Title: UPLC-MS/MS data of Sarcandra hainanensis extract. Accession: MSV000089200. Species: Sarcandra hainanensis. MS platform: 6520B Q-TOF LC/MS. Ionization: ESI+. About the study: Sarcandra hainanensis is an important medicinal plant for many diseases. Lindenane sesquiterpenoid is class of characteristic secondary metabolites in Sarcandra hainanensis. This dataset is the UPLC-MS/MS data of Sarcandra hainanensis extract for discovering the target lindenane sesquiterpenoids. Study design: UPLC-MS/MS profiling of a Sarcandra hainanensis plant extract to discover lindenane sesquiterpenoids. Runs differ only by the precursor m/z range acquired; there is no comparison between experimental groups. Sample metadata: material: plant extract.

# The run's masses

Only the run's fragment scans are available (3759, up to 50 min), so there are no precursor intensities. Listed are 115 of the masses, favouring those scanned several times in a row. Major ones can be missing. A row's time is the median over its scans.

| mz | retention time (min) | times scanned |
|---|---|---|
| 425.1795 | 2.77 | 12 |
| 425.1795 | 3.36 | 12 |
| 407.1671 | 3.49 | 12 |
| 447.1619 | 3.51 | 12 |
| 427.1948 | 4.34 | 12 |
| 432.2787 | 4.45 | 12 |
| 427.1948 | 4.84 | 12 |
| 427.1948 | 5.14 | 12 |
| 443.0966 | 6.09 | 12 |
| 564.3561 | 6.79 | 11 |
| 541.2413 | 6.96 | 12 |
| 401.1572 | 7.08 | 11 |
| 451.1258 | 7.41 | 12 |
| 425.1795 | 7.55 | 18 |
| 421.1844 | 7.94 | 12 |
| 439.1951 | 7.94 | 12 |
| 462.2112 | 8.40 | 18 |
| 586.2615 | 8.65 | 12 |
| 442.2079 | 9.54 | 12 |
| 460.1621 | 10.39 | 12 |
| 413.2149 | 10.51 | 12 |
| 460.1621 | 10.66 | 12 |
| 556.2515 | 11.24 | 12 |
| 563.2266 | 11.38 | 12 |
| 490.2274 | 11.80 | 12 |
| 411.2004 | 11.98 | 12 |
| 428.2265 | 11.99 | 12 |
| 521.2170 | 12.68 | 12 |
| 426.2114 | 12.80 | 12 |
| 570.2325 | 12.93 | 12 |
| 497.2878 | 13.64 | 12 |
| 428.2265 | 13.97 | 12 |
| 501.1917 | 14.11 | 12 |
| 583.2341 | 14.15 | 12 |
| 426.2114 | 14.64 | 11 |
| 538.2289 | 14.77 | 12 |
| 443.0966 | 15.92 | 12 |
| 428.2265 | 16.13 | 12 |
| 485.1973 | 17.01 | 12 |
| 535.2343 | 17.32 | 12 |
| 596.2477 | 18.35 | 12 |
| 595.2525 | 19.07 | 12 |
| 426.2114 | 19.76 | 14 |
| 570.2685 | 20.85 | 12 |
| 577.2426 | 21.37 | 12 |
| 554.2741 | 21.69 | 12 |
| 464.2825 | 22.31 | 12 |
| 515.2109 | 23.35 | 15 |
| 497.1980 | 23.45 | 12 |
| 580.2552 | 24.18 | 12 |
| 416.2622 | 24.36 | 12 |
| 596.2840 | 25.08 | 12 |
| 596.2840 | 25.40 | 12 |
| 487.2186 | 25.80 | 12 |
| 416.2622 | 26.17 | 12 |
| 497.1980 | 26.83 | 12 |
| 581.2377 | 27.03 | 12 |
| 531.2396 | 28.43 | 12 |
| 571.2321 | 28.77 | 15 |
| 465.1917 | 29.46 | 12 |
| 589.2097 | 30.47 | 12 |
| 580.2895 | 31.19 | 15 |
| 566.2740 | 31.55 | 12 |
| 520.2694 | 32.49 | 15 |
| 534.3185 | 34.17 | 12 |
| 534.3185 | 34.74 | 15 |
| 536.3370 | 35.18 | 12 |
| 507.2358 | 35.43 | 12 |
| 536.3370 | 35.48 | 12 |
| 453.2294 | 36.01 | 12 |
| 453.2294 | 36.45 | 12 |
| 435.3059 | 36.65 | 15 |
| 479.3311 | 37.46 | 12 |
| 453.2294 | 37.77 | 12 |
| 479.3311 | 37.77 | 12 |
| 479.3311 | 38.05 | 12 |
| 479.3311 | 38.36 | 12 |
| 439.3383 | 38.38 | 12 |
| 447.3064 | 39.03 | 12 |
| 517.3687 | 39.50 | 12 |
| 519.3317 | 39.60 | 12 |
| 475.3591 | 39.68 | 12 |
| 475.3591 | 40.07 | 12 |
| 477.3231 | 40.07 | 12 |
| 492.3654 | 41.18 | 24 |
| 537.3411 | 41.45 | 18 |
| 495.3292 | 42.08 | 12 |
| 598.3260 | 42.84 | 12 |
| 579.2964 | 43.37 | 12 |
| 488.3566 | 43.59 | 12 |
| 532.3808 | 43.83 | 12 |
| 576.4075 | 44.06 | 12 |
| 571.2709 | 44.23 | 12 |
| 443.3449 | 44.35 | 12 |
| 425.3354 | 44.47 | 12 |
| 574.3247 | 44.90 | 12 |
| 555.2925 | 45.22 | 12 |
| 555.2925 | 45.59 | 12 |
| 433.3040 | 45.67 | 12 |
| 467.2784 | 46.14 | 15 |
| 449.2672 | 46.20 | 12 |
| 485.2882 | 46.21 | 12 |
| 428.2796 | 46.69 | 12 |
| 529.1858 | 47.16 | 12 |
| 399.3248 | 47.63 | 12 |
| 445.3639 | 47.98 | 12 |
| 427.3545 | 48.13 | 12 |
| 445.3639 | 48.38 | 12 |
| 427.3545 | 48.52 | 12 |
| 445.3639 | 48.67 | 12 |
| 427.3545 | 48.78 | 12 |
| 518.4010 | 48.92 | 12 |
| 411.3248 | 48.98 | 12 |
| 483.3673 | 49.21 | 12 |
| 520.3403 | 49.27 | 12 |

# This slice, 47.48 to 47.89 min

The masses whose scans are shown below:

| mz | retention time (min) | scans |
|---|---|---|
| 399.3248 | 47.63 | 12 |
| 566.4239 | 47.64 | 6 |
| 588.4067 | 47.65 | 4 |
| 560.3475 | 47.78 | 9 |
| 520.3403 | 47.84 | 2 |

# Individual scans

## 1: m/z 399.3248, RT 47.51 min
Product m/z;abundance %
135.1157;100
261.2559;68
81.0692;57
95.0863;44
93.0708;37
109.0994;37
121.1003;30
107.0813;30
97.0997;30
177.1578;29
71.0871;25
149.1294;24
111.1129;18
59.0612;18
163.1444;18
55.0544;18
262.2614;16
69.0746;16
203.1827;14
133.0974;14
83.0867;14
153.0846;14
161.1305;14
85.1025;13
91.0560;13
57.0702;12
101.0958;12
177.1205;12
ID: Tentative composition C27H43O2+.
Fragment ions:
  55.0544 = C4H7+
  57.0702 = C4H9+
  81.0692 = C6H9+
  95.0863 = C7H11+
  97.0997 = C7H13+
  101.0958 = C6H13O+
  109.0994 = C8H13+
  121.1003 = C9H13+
  135.1157 = C10H15+
  161.1305 = C12H17+
  261.2559 = C19H33+
Chance of each structure for C27H44O3 [M+H-H2O]+:
  Calcitriol, C=C1C(=CC=C2CCCC3(C)C2CCC3C(C)CCCC(C)(C)O)CC(O)CC1O, p=0.23
  Secalciferol, C=C1CCC(O)CC1=CC=C1CCCC2(C)C1CCC2C(C)CCC(O)C(C)(C)O, p=0.11
  C=C1CCC(O)C(O)C1=CC=C1CCCC2(C)C1CCC2C(C)CCCC(C)(C)O, p=0.05
  Tacalcitol, C=C1C(=CC=C2CCCC3(C)C2CCC3C(C)CCC(O)C(C)C)CC(O)CC1O, p=0.04
  not listed, p=0.57

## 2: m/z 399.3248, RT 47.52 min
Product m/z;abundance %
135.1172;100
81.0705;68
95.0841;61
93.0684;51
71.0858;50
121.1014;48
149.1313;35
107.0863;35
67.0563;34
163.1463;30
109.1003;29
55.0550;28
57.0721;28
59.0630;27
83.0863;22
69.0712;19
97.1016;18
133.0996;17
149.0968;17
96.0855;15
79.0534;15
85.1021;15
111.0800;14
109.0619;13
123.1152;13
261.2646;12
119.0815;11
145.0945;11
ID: Ion formula C27H43O2+; adduct and structure open.
Fragment ions:
  55.0550 = C4H7+
  71.0858 = C5H11+
  79.0534 = C6H7+
  81.0705 = C6H9+
  83.0863 = C6H11+
  93.0684 = C7H9+
  95.0841 = C7H11+
  97.1016 = C7H13+
  109.1003 = C8H13+
  111.0800 = C7H11O+
  121.1014 = C9H13+
  123.1152 = C9H15+
  133.0996 = C10H13+
  135.1172 = C10H15+
  149.1313 = C11H17+
  163.1463 = C12H19+
Chance of each structure for C27H42O2 [M+H]+:
  CC(C)CCCC(C)C1CCC2C3CC(=O)C4CC(=O)C=CC4(C)C3CCC12C, p=0.04
  CC(C)CCCC(C)C1CCC2C3CCC4=CC(=O)C(O)=CC4(C)C3CCC12C, p=0.04
  7-Oxo-cholestenone, CC(C)CCCC(C)C1CCC2C3C(=O)C=C4CC(=O)CCC4(C)C3CCC12C, p=0.03
  not listed, p=0.89

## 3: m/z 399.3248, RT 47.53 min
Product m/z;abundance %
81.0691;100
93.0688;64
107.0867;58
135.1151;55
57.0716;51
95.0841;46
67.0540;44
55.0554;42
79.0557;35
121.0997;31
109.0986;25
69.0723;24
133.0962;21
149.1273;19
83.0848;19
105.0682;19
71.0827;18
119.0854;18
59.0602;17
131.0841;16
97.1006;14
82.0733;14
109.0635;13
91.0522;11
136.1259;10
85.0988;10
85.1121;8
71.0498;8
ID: Ion formula C27H43O2+; adduct and structure open.
Fragment ions:
  67.0540 = C5H7+
  71.0498 = C4H7O+
  81.0691 = C6H9+
  83.0848 = C6H11+
  93.0688 = C7H9+
  95.0841 = C7H11+
  97.1006 = C7H13+
  105.0682 = C8H9+
  109.0635 = C7H9O+
  119.0854 = C9H11+
  121.0997 = C9H13+
  131.0841 = C10H11+
  135.1151 = C10H15+

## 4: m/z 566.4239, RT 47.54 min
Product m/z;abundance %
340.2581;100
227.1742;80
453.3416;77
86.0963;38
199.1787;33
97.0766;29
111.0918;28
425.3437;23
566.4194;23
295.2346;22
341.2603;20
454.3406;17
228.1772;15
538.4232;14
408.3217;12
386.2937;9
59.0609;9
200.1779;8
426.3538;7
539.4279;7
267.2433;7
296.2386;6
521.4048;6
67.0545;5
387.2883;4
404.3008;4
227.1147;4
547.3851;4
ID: C30H56N5O5+; most likely C30H55N5O5 as [M+H]+. No structure assigned. A better scan would help confirm this.
Fragment ions:
  59.0609 = C2H7N2+
  67.0545 = C5H7+
  86.0963 = C5H12N+
  97.0766 = C5H9N2+
  111.0918 = C6H11N2+
  199.1787 = C11H23N2O+
  227.1742 = C12H23N2O2+
  267.2433 = C16H31N2O+
  340.2581 = C18H34N3O3+
  387.2883 = C25H39O3+
  425.3437 = C23H45N4O3+
  426.3538 = C25H48NO4+
  453.3416 = C24H45N4O4+
  454.3406 = C28H44N3O2+
  521.4048 = C29H53N4O4+ (loss of CH3NO)
  566.4194 = C30H56N5O5+ (precursor)
Chance of each structure for C30H55N5O5 [M+H]+:
  CC(C)CC1NC(=O)C(CC(C)C)NC(=O)C(CC(C)C)NC(=O)C(CC(C)C)NC(=O)C(CC(C)C)NC1=O, p=0.28
  Viscumamide, CCC(C)C1NC(=O)C(CC(C)C)NC(=O)C(C(C)CC)NC(=O)C(CC(C)C)NC(=O)C(CC(C)C)NC1=O, p=0.12
  Clavatustide C, CCC(C)C1NC(=O)C(CC(C)C)NC(=O)C(CC(C)C)NC(=O)C(CC(C)C)NC(=O)C(C(C)CC)NC1=O, p=0.07
  not listed, p=0.53

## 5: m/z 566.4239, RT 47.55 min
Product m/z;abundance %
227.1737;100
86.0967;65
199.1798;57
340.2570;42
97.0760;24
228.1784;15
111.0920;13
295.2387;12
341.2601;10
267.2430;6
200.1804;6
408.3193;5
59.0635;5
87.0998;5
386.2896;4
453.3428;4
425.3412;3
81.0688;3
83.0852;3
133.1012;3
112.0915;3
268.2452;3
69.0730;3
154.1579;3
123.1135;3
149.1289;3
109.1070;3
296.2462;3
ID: C30H56N5O5+; most likely C30H55N5O5 as [M+H]+. No structure assigned.
Fragment ions:
  86.0967 = C5H12N+
  97.0760 = C5H9N2+
  111.0920 = C6H11N2+
  199.1798 = C11H23N2O+
  227.1737 = C12H23N2O2+
  267.2430 = C16H31N2O+
  340.2570 = C18H34N3O3+
  386.2896 = C21H40NO5+
  408.3193 = C23H42N3O3+
Chance of each structure for C30H55N5O5 [M+H]+:
  CC(C)CC1NC(=O)C(CC(C)C)NC(=O)C(CC(C)C)NC(=O)C(CC(C)C)NC(=O)C(CC(C)C)NC1=O, p=0.19
  Viscumamide, CCC(C)C1NC(=O)C(CC(C)C)NC(=O)C(C(C)CC)NC(=O)C(CC(C)C)NC(=O)C(CC(C)C)NC1=O, p=0.13
  Clavatustide C, CCC(C)C1NC(=O)C(CC(C)C)NC(=O)C(CC(C)C)NC(=O)C(CC(C)C)NC(=O)C(C(C)CC)NC1=O, p=0.07
  Cyclo-(L-Ile-Leu-Leu-Leu-Leu), CCC(C)C1NC(=O)C(CC(C)C)NC(=O)C(CC(C)C)NC(=O)C(CC(C)C)NC(=O)C(CC(C)C)NC1=O, p=0.07
  not listed, p=0.54

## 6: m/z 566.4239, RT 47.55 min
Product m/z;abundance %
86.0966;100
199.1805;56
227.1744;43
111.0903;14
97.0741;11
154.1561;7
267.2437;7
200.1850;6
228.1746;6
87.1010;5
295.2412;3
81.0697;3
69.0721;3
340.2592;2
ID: [M+H]+ of C30H55N5O5; a weak lead is Viscumamide, CCC(C)C1NC(=O)C(CC(C)C)NC(=O)C(C(C)CC)NC(=O)C(CC(C)C)NC(=O)C(CC(C)C)NC1=O or something close to it.
Fragment ions:
  86.0966 = C5H12N+
  111.0903 = C6H11N2+
  199.1805 = C11H23N2O+
  227.1744 = C12H23N2O2+
  228.1746 = C16H22N+
  267.2437 = C16H31N2O+

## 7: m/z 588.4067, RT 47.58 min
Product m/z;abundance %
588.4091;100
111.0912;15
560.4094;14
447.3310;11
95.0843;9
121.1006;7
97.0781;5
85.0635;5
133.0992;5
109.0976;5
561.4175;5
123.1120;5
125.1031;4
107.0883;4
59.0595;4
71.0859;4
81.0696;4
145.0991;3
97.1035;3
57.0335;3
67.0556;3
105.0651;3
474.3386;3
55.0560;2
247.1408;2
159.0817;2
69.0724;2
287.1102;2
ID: Elutes with scan 6, and the two masses fit one molecule, C30H55N5O5, as [M+H]+ there and [M+Na]+ here. [M+Na]+ of C30H55N5O5; a weak lead is Viscumamide, CCC(C)C1NC(=O)C(CC(C)C)NC(=O)C(C(C)CC)NC(=O)C(CC(C)C)NC(=O)C(CC(C)C)NC1=O or something close to it. Likely class: Carboxylic acids and derivatives. Another ion of the same compound would help confirm this.
Fragment ions:
  57.0335 = C3H5O+
  59.0595 = C2H7N2+
  71.0859 = C5H11+
  81.0696 = C6H9+
  85.0635 = C5H9O+
  95.0843 = C7H11+
  105.0651 = C3H9N2O2+
  111.0912 = C6H11N2+
  121.1006 = C9H13+
  125.1031 = C5H14N2Na+
  560.4094 = C29H55N5NaO4+ (loss of CO)
  588.4091 = C30H55N5NaO5+ (precursor)

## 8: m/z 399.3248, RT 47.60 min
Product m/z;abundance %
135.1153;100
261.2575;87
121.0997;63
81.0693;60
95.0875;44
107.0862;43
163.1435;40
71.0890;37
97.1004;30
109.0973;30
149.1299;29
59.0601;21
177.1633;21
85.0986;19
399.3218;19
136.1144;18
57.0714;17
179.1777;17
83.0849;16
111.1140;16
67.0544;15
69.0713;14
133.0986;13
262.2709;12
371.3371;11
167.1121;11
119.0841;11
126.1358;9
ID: Tentative composition C27H43O2+.
Fragment ions:
  67.0544 = C5H7+
  81.0693 = C6H9+
  83.0849 = C6H11+
  97.1004 = C7H13+
  107.0862 = C8H11+
  119.0841 = C9H11+
  121.0997 = C9H13+
  135.1153 = C10H15+
  177.1633 = C13H21+
  179.1777 = C13H23+
  261.2575 = C19H33+
  399.3218 = C27H43O2+ (precursor)
Chance of each structure for C27H44O3 [M+H-H2O]+:
  Calcitriol, C=C1C(=CC=C2CCCC3(C)C2CCC3C(C)CCCC(C)(C)O)CC(O)CC1O, p=0.09
  Secalciferol, C=C1CCC(O)CC1=CC=C1CCCC2(C)C1CCC2C(C)CCC(O)C(C)(C)O, p=0.07
  C=C1CCC(O)C(O)C1=CC=C1CCCC2(C)C1CCC2C(C)CCCC(C)(C)O, p=0.04
  not listed, p=0.80

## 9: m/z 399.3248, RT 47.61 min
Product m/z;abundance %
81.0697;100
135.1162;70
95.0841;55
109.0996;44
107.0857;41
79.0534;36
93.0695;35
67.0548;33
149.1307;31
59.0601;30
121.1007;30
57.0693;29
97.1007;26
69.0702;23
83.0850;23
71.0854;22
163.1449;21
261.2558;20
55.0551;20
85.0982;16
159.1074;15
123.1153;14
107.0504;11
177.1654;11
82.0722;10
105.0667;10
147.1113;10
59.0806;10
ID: Ion formula C27H43O2+; adduct and structure open.
Fragment ions:
  55.0551 = C4H7+
  57.0693 = C4H9+
  67.0548 = C5H7+
  69.0702 = C5H9+
  71.0854 = C5H11+
  79.0534 = C6H7+
  81.0697 = C6H9+
  83.0850 = C6H11+
  93.0695 = C7H9+
  95.0841 = C7H11+
  97.1007 = C7H13+
  107.0857 = C8H11+
  109.0996 = C8H13+
  121.1007 = C9H13+
  123.1153 = C9H15+
  135.1162 = C10H15+
  149.1307 = C11H17+
  261.2558 = C19H33+
Chance of each structure for C27H42O2 [M+H]+:
  CC(C)CCCC(C)C1CCC2C3CC(=O)C4CC(=O)C=CC4(C)C3CCC12C, p=0.04
  CC(C)CCCC(C)C1CCC2C3CCC4=CC(=O)C(O)=CC4(C)C3CCC12C, p=0.04
  7-Oxo-cholestenone, CC(C)CCCC(C)C1CCC2C3C(=O)C=C4CC(=O)CCC4(C)C3CCC12C, p=0.03
  not listed, p=0.89

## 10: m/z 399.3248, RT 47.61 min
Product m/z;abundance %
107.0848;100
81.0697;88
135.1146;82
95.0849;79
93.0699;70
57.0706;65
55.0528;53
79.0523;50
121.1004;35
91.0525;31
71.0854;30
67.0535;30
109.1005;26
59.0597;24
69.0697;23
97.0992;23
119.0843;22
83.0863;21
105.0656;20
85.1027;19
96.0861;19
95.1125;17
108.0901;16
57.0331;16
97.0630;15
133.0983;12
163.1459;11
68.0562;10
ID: Tentative composition C27H43O2+. A better scan would help confirm this.
Fragment ions:
  55.0528 = C4H7+
  57.0331 = C3H5O+
  57.0706 = C4H9+
  67.0535 = C5H7+
  69.0697 = C5H9+
  71.0854 = C5H11+
  81.0697 = C6H9+
  83.0863 = C6H11+
  93.0699 = C7H9+
  95.0849 = C7H11+
  107.0848 = C8H11+
  109.1005 = C8H13+
  119.0843 = C9H11+
  121.1004 = C9H13+
Chance of each structure for C27H44O3 [M+H-H2O]+:
  Calcitriol, C=C1C(=CC=C2CCCC3(C)C2CCC3C(C)CCCC(C)(C)O)CC(O)CC1O, p=0.06
  Secalciferol, C=C1CCC(O)CC1=CC=C1CCCC2(C)C1CCC2C(C)CCC(O)C(C)(C)O, p=0.05
  C=C1CCC(O)C(O)C1=CC=C1CCCC2(C)C1CCC2C(C)CCCC(C)(C)O, p=0.03
  not listed, p=0.86

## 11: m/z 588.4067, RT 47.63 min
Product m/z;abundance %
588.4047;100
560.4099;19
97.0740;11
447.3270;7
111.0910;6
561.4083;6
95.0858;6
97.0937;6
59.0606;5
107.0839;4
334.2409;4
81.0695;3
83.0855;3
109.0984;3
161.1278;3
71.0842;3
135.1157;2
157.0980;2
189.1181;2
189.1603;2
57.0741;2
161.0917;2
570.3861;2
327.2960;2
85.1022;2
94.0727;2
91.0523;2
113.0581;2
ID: Elutes with scan 6, and the two masses fit one molecule, C30H55N5O5, as [M+H]+ there and [M+Na]+ here. The ion is then C30H55N5NaO5+.
Fragment ions:
  59.0606 = C2H7N2+
  71.0842 = C5H11+
  81.0695 = C6H9+
  83.0855 = C6H11+
  95.0858 = C7H11+
  97.0740 = C3H10N2Na+
  107.0839 = C8H11+
  111.0910 = C6H11N2+
  135.1157 = C10H15+
  161.1278 = C7H17N2O2+
  334.2409 = C14H32N5O4+
  447.3270 = C23H44N4NaO3+
  560.4099 = C29H55N5NaO4+ (loss of CO)
  588.4047 = C30H55N5NaO5+ (precursor)

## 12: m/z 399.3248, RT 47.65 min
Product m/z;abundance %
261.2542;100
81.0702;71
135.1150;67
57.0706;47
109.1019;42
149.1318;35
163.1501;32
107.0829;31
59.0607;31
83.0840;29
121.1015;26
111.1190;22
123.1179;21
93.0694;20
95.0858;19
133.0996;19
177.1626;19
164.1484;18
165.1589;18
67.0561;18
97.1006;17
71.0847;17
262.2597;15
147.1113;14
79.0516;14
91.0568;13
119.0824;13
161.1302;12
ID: Tentative composition C27H43O2+.
Fragment ions:
  57.0706 = C4H9+
  71.0847 = C5H11+
  81.0702 = C6H9+
  83.0840 = C6H11+
  93.0694 = C7H9+
  95.0858 = C7H11+
  97.1006 = C7H13+
  109.1019 = C8H13+
  121.1015 = C9H13+
  133.0996 = C10H13+
  135.1150 = C10H15+
  149.1318 = C11H17+
  177.1626 = C13H21+
Chance of each structure for C27H44O3 [M+H-H2O]+:
  Secalciferol, C=C1CCC(O)CC1=CC=C1CCCC2(C)C1CCC2C(C)CCC(O)C(C)(C)O, p=0.09
  Calcitriol, C=C1C(=CC=C2CCCC3(C)C2CCC3C(C)CCCC(C)(C)O)CC(O)CC1O, p=0.04
  C=C1CCC(O)C(O)C1=CC=C1CCCC2(C)C1CCC2C(C)CCCC(C)(C)O, p=0.04
  not listed, p=0.83

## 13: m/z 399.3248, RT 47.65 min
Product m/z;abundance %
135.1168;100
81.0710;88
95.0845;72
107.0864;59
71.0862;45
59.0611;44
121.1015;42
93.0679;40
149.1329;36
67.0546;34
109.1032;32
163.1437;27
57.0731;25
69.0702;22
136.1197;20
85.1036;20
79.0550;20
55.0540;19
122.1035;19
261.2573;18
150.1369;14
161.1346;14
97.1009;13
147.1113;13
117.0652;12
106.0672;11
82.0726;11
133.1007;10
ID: Tentative composition C27H43O2+.

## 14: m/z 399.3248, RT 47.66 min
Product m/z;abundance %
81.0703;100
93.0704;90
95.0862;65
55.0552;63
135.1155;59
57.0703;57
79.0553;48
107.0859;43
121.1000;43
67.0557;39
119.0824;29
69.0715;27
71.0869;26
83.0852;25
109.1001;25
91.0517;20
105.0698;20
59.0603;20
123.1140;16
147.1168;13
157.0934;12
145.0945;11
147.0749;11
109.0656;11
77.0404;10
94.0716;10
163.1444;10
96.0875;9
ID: Ion formula C27H43O2+; adduct and structure open.
Fragment ions:
  55.0552 = C4H7+
  57.0703 = C4H9+
  81.0703 = C6H9+
  83.0852 = C6H11+
  93.0704 = C7H9+
  95.0862 = C7H11+
  105.0698 = C8H9+
  107.0859 = C8H11+
  109.1001 = C8H13+
  121.1000 = C9H13+
  135.1155 = C10H15+
  147.1168 = C11H15+
Chance of each structure:
  3-hydroxy-5-cholestenoic acid, CC(CCCC(C)C1CCC2C3CC=C4CC(O)CCC4(C)C3CCC12C)C(=O)O as [M+H-H2O]+, p=0.12
  CC1CCC(C(C)C2CCC3C4CCC5C=CCCC5(C)C4CCC23C)OC1=O as [M+H]+ (in silico), p=0.10
  not listed, p=0.78

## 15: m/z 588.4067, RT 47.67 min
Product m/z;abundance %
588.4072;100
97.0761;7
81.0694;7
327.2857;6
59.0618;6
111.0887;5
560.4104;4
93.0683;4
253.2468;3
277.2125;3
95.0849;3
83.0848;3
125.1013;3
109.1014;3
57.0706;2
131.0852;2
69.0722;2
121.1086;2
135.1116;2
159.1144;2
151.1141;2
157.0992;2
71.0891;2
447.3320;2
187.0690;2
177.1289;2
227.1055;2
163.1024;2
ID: Elutes with scan 6, and the two masses fit one molecule, C30H55N5O5, as [M+H]+ there and [M+Na]+ here. [M+Na]+ of C30H55N5O5; a weak lead is Viscumamide, CCC(C)C1NC(=O)C(CC(C)C)NC(=O)C(C(C)CC)NC(=O)C(CC(C)C)NC(=O)C(CC(C)C)NC1=O or something close to it. Likely class: Carboxylic acids and derivatives. Another ion of the same compound would help confirm this.
Fragment ions:
  57.0706 = C4H9+
  81.0694 = C6H9+
  83.0848 = C6H11+
  93.0683 = C7H9+
  95.0849 = C7H11+
  97.0761 = C5H9N2+
  109.1014 = C8H13+
  111.0887 = C4H12N2Na+
  131.0852 = C10H11+
  135.1116 = C5H15N2O2+
  227.1055 = C15H15O2+
  560.4104 = C29H55N5NaO4+ (loss of CO)
  588.4072 = C30H55N5NaO5+ (precursor)

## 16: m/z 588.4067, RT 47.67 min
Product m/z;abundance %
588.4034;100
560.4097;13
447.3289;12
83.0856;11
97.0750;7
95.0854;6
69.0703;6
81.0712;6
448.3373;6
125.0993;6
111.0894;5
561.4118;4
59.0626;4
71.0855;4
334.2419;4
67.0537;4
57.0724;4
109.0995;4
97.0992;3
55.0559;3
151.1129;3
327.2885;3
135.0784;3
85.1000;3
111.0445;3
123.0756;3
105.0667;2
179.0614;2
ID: Appears at about the same time as scan 6, and together they fit one molecule, C30H55N5O5, as [M+H]+ there and [M+Na]+ here. [M+Na]+ of C30H55N5O5; a weak lead is Viscumamide, CCC(C)C1NC(=O)C(CC(C)C)NC(=O)C(C(C)CC)NC(=O)C(CC(C)C)NC(=O)C(CC(C)C)NC1=O or something close to it. Another ion of the same compound would help confirm this.
Fragment ions:
  67.0537 = C5H7+
  69.0703 = C5H9+
  71.0855 = C5H11+
  83.0856 = C6H11+
  85.1000 = C6H13+
  95.0854 = C7H11+
  97.0750 = C5H9N2+
  109.0995 = C8H13+
  111.0445 = C6H7O2+
  111.0894 = C4H12N2Na+
  123.0756 = C3H11N2O3+
  327.2885 = C20H39O3+
  334.2419 = C14H32N5O4+
  560.4097 = C29H55N5NaO4+ (loss of CO)
  588.4034 = C30H55N5NaO5+ (precursor)

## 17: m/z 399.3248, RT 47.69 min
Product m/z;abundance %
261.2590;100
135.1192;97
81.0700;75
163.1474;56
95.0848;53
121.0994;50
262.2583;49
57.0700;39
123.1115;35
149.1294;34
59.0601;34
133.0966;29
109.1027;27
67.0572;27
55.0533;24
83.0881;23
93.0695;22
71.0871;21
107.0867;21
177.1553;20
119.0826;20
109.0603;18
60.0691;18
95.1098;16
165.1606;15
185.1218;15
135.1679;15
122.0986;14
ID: Tentative composition C27H43O2+. Much of the strong signal is not assigned to this ion.

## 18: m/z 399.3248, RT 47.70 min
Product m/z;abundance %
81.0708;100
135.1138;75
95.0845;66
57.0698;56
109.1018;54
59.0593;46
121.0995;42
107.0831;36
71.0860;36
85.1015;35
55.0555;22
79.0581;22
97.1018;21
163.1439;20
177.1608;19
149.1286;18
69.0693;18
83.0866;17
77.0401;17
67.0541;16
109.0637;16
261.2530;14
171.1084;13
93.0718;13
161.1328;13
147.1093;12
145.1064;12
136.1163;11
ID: Tentative composition C27H43O2+.

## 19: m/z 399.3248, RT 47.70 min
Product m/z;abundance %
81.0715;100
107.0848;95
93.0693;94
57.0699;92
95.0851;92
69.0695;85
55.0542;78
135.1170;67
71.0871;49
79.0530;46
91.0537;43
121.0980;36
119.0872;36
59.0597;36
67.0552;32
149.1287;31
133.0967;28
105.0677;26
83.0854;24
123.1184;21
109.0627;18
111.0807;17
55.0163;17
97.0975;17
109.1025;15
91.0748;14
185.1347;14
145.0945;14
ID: Tentative composition C27H43O2+.
Fragment ions:
  55.0163 = C3H3O+
  55.0542 = C4H7+
  57.0699 = C4H9+
  69.0695 = C5H9+
  79.0530 = C6H7+
  83.0854 = C6H11+
  91.0537 = C7H7+
  91.0748 = C4H11O2+
  93.0693 = C7H9+
  95.0851 = C7H11+
  107.0848 = C8H11+
  111.0807 = C7H11O+
  135.1170 = C10H15+

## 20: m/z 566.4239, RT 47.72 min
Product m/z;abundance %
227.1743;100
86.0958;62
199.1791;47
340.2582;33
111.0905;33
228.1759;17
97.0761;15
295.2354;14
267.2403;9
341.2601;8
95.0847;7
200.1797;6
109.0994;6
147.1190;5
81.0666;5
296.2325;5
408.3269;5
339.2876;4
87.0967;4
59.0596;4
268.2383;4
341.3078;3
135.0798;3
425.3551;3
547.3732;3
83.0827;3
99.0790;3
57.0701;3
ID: [M+H]+ of C30H55N5O5; a weak lead is Viscumamide, CCC(C)C1NC(=O)C(CC(C)C)NC(=O)C(C(C)CC)NC(=O)C(CC(C)C)NC(=O)C(CC(C)C)NC1=O or something close to it. Likely class: Carboxylic acids and derivatives.
Fragment ions:
  86.0958 = C5H12N+
  95.0847 = C7H11+
  97.0761 = C5H9N2+
  109.0994 = C8H13+
  111.0905 = C6H11N2+
  199.1791 = C11H23N2O+
  227.1743 = C12H23N2O2+
  295.2354 = C17H31N2O2+
  296.2325 = C16H30N3O2+
  339.2876 = C21H39O3+
  340.2582 = C18H34N3O3+
  408.3269 = C28H42NO+

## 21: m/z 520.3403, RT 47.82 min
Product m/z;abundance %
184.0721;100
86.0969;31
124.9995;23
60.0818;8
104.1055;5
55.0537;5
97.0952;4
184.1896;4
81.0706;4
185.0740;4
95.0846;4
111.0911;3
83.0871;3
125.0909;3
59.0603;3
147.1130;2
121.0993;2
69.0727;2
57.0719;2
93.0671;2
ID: Lipid: LPC 18:2 (C26H50NO7P, [M+H]+).
Fragment ions:
  55.0537 = C4H7+
  86.0969 = C5H12N+
  104.1055 = C5H14NO+
  124.9995 = C2H6O4P+
  184.0721 = C5H15NO4P+

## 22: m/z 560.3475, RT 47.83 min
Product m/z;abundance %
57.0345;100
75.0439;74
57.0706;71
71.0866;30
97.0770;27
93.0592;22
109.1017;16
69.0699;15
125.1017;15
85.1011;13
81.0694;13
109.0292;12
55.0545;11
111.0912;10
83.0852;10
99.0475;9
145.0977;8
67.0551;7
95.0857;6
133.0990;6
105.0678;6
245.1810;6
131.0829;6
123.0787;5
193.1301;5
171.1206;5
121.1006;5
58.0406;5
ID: A weak lead: SQMG O-16:0, C25H50O10S, [M+NH4]+.
Fragment ions:
  55.0545 = C4H7+
  57.0345 = C3H5O+
  57.0706 = C4H9+
  67.0551 = C5H7+
  69.0699 = C5H9+
  75.0439 = C3H7O2+
  81.0694 = C6H9+
  83.0852 = C6H11+
  85.1011 = C6H13+
  95.0857 = C7H11+
  109.1017 = C8H13+
  121.1006 = C9H13+
  123.0787 = C8H11O+
  171.1206 = C10H19S+

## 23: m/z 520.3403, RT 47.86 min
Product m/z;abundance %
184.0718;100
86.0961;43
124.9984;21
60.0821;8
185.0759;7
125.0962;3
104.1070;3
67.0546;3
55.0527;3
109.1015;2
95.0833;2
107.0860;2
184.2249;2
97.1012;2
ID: Fragments are those of a lysophosphatidylcholine. Mass fits LPC 18:2, C26H50NO7P, as [M+H]+. Double-bond position and branching are not determined.
Fragment ions:
  86.0961 = C5H12N+
  124.9984 = C2H6O4P+
  184.0718 = C5H15NO4P+

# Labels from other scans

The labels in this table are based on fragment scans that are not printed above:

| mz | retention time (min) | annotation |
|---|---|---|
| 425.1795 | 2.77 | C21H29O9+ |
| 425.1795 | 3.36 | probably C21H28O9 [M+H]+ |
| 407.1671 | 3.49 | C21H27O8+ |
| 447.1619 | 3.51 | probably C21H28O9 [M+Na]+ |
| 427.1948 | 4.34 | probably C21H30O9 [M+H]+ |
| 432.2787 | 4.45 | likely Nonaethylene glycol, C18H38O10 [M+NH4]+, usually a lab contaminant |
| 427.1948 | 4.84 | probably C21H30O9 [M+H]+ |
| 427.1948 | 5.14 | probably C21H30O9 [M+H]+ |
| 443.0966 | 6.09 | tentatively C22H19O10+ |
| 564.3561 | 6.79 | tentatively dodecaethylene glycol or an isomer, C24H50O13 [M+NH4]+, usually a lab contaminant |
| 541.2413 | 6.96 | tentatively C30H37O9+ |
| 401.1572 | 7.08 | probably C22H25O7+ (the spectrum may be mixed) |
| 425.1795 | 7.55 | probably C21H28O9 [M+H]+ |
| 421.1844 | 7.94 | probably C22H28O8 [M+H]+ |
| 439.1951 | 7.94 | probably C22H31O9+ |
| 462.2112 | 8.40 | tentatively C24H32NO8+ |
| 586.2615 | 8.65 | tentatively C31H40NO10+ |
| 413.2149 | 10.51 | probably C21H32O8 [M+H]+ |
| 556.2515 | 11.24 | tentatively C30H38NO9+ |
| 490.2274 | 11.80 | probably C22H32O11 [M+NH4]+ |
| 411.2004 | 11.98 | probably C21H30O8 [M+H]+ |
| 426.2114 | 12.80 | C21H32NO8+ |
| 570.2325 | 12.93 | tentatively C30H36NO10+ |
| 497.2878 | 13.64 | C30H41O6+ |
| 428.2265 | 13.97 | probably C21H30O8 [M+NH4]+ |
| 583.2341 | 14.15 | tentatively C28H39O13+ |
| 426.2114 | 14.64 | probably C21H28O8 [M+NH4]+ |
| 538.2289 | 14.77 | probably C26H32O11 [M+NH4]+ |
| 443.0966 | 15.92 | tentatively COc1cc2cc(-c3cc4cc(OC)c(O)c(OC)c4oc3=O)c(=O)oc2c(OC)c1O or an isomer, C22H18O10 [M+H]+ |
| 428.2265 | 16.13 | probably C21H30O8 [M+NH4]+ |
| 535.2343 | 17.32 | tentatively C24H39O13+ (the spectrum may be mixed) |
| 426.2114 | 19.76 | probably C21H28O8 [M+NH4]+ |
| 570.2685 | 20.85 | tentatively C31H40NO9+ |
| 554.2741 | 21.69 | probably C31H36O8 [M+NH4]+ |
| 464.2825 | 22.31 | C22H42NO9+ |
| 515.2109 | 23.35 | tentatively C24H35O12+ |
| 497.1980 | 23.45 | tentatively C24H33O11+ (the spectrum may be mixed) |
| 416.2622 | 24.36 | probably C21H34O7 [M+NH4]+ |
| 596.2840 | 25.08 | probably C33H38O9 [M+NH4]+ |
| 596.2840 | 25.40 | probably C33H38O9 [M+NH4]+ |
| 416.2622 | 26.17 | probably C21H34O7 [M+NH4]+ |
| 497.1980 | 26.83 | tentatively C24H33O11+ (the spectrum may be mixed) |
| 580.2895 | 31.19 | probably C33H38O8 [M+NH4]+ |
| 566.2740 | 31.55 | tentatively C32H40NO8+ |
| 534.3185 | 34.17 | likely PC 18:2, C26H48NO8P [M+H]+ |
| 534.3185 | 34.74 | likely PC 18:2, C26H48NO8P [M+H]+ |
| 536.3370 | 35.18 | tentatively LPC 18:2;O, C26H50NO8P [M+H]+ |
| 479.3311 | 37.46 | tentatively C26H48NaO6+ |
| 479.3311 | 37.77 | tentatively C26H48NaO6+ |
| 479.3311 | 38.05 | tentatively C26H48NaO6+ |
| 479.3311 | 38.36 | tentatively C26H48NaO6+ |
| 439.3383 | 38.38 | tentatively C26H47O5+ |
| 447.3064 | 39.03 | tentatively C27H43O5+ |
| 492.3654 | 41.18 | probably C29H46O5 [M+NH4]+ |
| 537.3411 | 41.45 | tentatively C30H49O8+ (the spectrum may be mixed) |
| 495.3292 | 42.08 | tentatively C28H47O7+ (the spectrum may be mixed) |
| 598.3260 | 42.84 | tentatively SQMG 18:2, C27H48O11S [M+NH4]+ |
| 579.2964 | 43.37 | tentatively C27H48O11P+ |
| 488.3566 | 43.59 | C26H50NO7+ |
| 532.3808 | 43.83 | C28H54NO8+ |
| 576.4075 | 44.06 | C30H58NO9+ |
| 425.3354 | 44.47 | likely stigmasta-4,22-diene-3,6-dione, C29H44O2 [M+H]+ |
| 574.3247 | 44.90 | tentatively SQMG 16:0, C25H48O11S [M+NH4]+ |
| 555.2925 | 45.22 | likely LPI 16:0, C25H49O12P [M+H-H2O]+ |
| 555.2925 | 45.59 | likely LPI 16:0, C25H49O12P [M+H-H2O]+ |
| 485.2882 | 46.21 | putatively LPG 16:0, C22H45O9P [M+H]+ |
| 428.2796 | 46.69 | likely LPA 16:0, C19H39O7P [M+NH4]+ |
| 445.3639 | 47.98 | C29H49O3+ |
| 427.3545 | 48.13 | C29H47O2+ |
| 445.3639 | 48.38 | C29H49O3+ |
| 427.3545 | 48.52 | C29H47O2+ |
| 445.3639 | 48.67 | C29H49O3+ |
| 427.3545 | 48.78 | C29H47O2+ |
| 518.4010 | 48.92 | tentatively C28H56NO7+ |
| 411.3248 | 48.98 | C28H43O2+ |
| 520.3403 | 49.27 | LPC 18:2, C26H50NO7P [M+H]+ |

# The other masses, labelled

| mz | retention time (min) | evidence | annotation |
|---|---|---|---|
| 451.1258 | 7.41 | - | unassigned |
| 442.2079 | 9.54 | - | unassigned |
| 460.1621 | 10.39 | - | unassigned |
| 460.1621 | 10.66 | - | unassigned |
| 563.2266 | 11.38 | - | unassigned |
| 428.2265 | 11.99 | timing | probably [M+NH4]+ of the molecule that gives 411.2004 (C21H30O8) |
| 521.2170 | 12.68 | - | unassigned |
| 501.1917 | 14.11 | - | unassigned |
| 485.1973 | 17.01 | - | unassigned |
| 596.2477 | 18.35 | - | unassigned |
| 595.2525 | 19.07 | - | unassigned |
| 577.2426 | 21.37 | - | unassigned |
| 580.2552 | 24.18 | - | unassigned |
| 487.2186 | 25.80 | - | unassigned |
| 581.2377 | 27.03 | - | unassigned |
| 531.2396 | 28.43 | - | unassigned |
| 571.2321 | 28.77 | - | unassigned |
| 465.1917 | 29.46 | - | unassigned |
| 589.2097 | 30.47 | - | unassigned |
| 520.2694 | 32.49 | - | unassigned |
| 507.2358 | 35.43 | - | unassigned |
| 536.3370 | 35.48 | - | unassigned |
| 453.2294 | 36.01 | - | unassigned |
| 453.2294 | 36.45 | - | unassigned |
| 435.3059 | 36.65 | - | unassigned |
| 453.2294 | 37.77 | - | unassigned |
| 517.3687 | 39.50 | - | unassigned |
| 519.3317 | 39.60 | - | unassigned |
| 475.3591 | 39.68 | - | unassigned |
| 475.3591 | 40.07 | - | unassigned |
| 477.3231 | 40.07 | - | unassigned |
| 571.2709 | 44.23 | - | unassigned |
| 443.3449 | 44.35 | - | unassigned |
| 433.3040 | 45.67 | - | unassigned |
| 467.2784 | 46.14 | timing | probably [M+H-H2O]+ of the molecule that gives 485.2882 (putatively LPG 16:0) |
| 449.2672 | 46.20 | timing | probably [M+H-2H2O]+ of the molecule that gives 485.2882 (putatively LPG 16:0) |
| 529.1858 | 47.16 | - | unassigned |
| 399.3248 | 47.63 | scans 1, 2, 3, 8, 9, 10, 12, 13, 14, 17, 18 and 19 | tentatively C27H43O2+ |
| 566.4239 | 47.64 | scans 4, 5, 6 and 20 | tentatively Viscumamide or an isomer, C30H55N5O5 [M+H]+ |
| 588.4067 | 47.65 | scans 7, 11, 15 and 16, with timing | probably [M+Na]+ of the molecule that gives 566.4239 (tentatively Viscumamide or an isomer) |
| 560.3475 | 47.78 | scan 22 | tentatively SQMG O-16:0, C25H50O10S [M+NH4]+ |
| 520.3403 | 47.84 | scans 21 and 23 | LPC 18:2, C26H50NO7P [M+H]+ |
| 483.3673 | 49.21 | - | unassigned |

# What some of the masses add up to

- At 11.98 min, 2 masses probably come from one molecule, C21H30O8: 411.2004 [M+H]+ and 428.2265 [M+NH4]+.
- At 46.21 min, 3 masses probably come from one molecule, putatively LPG 16:0 (C22H45O9P): 485.2882 [M+H]+, 467.2784 [M+H-H2O]+ and 449.2672 [M+H-2H2O]+.
- At 47.64 min, 2 masses probably come from one molecule, tentatively Viscumamide or an isomer (C30H55N5O5): 566.4239 [M+H]+ and 588.4067 [M+Na]+.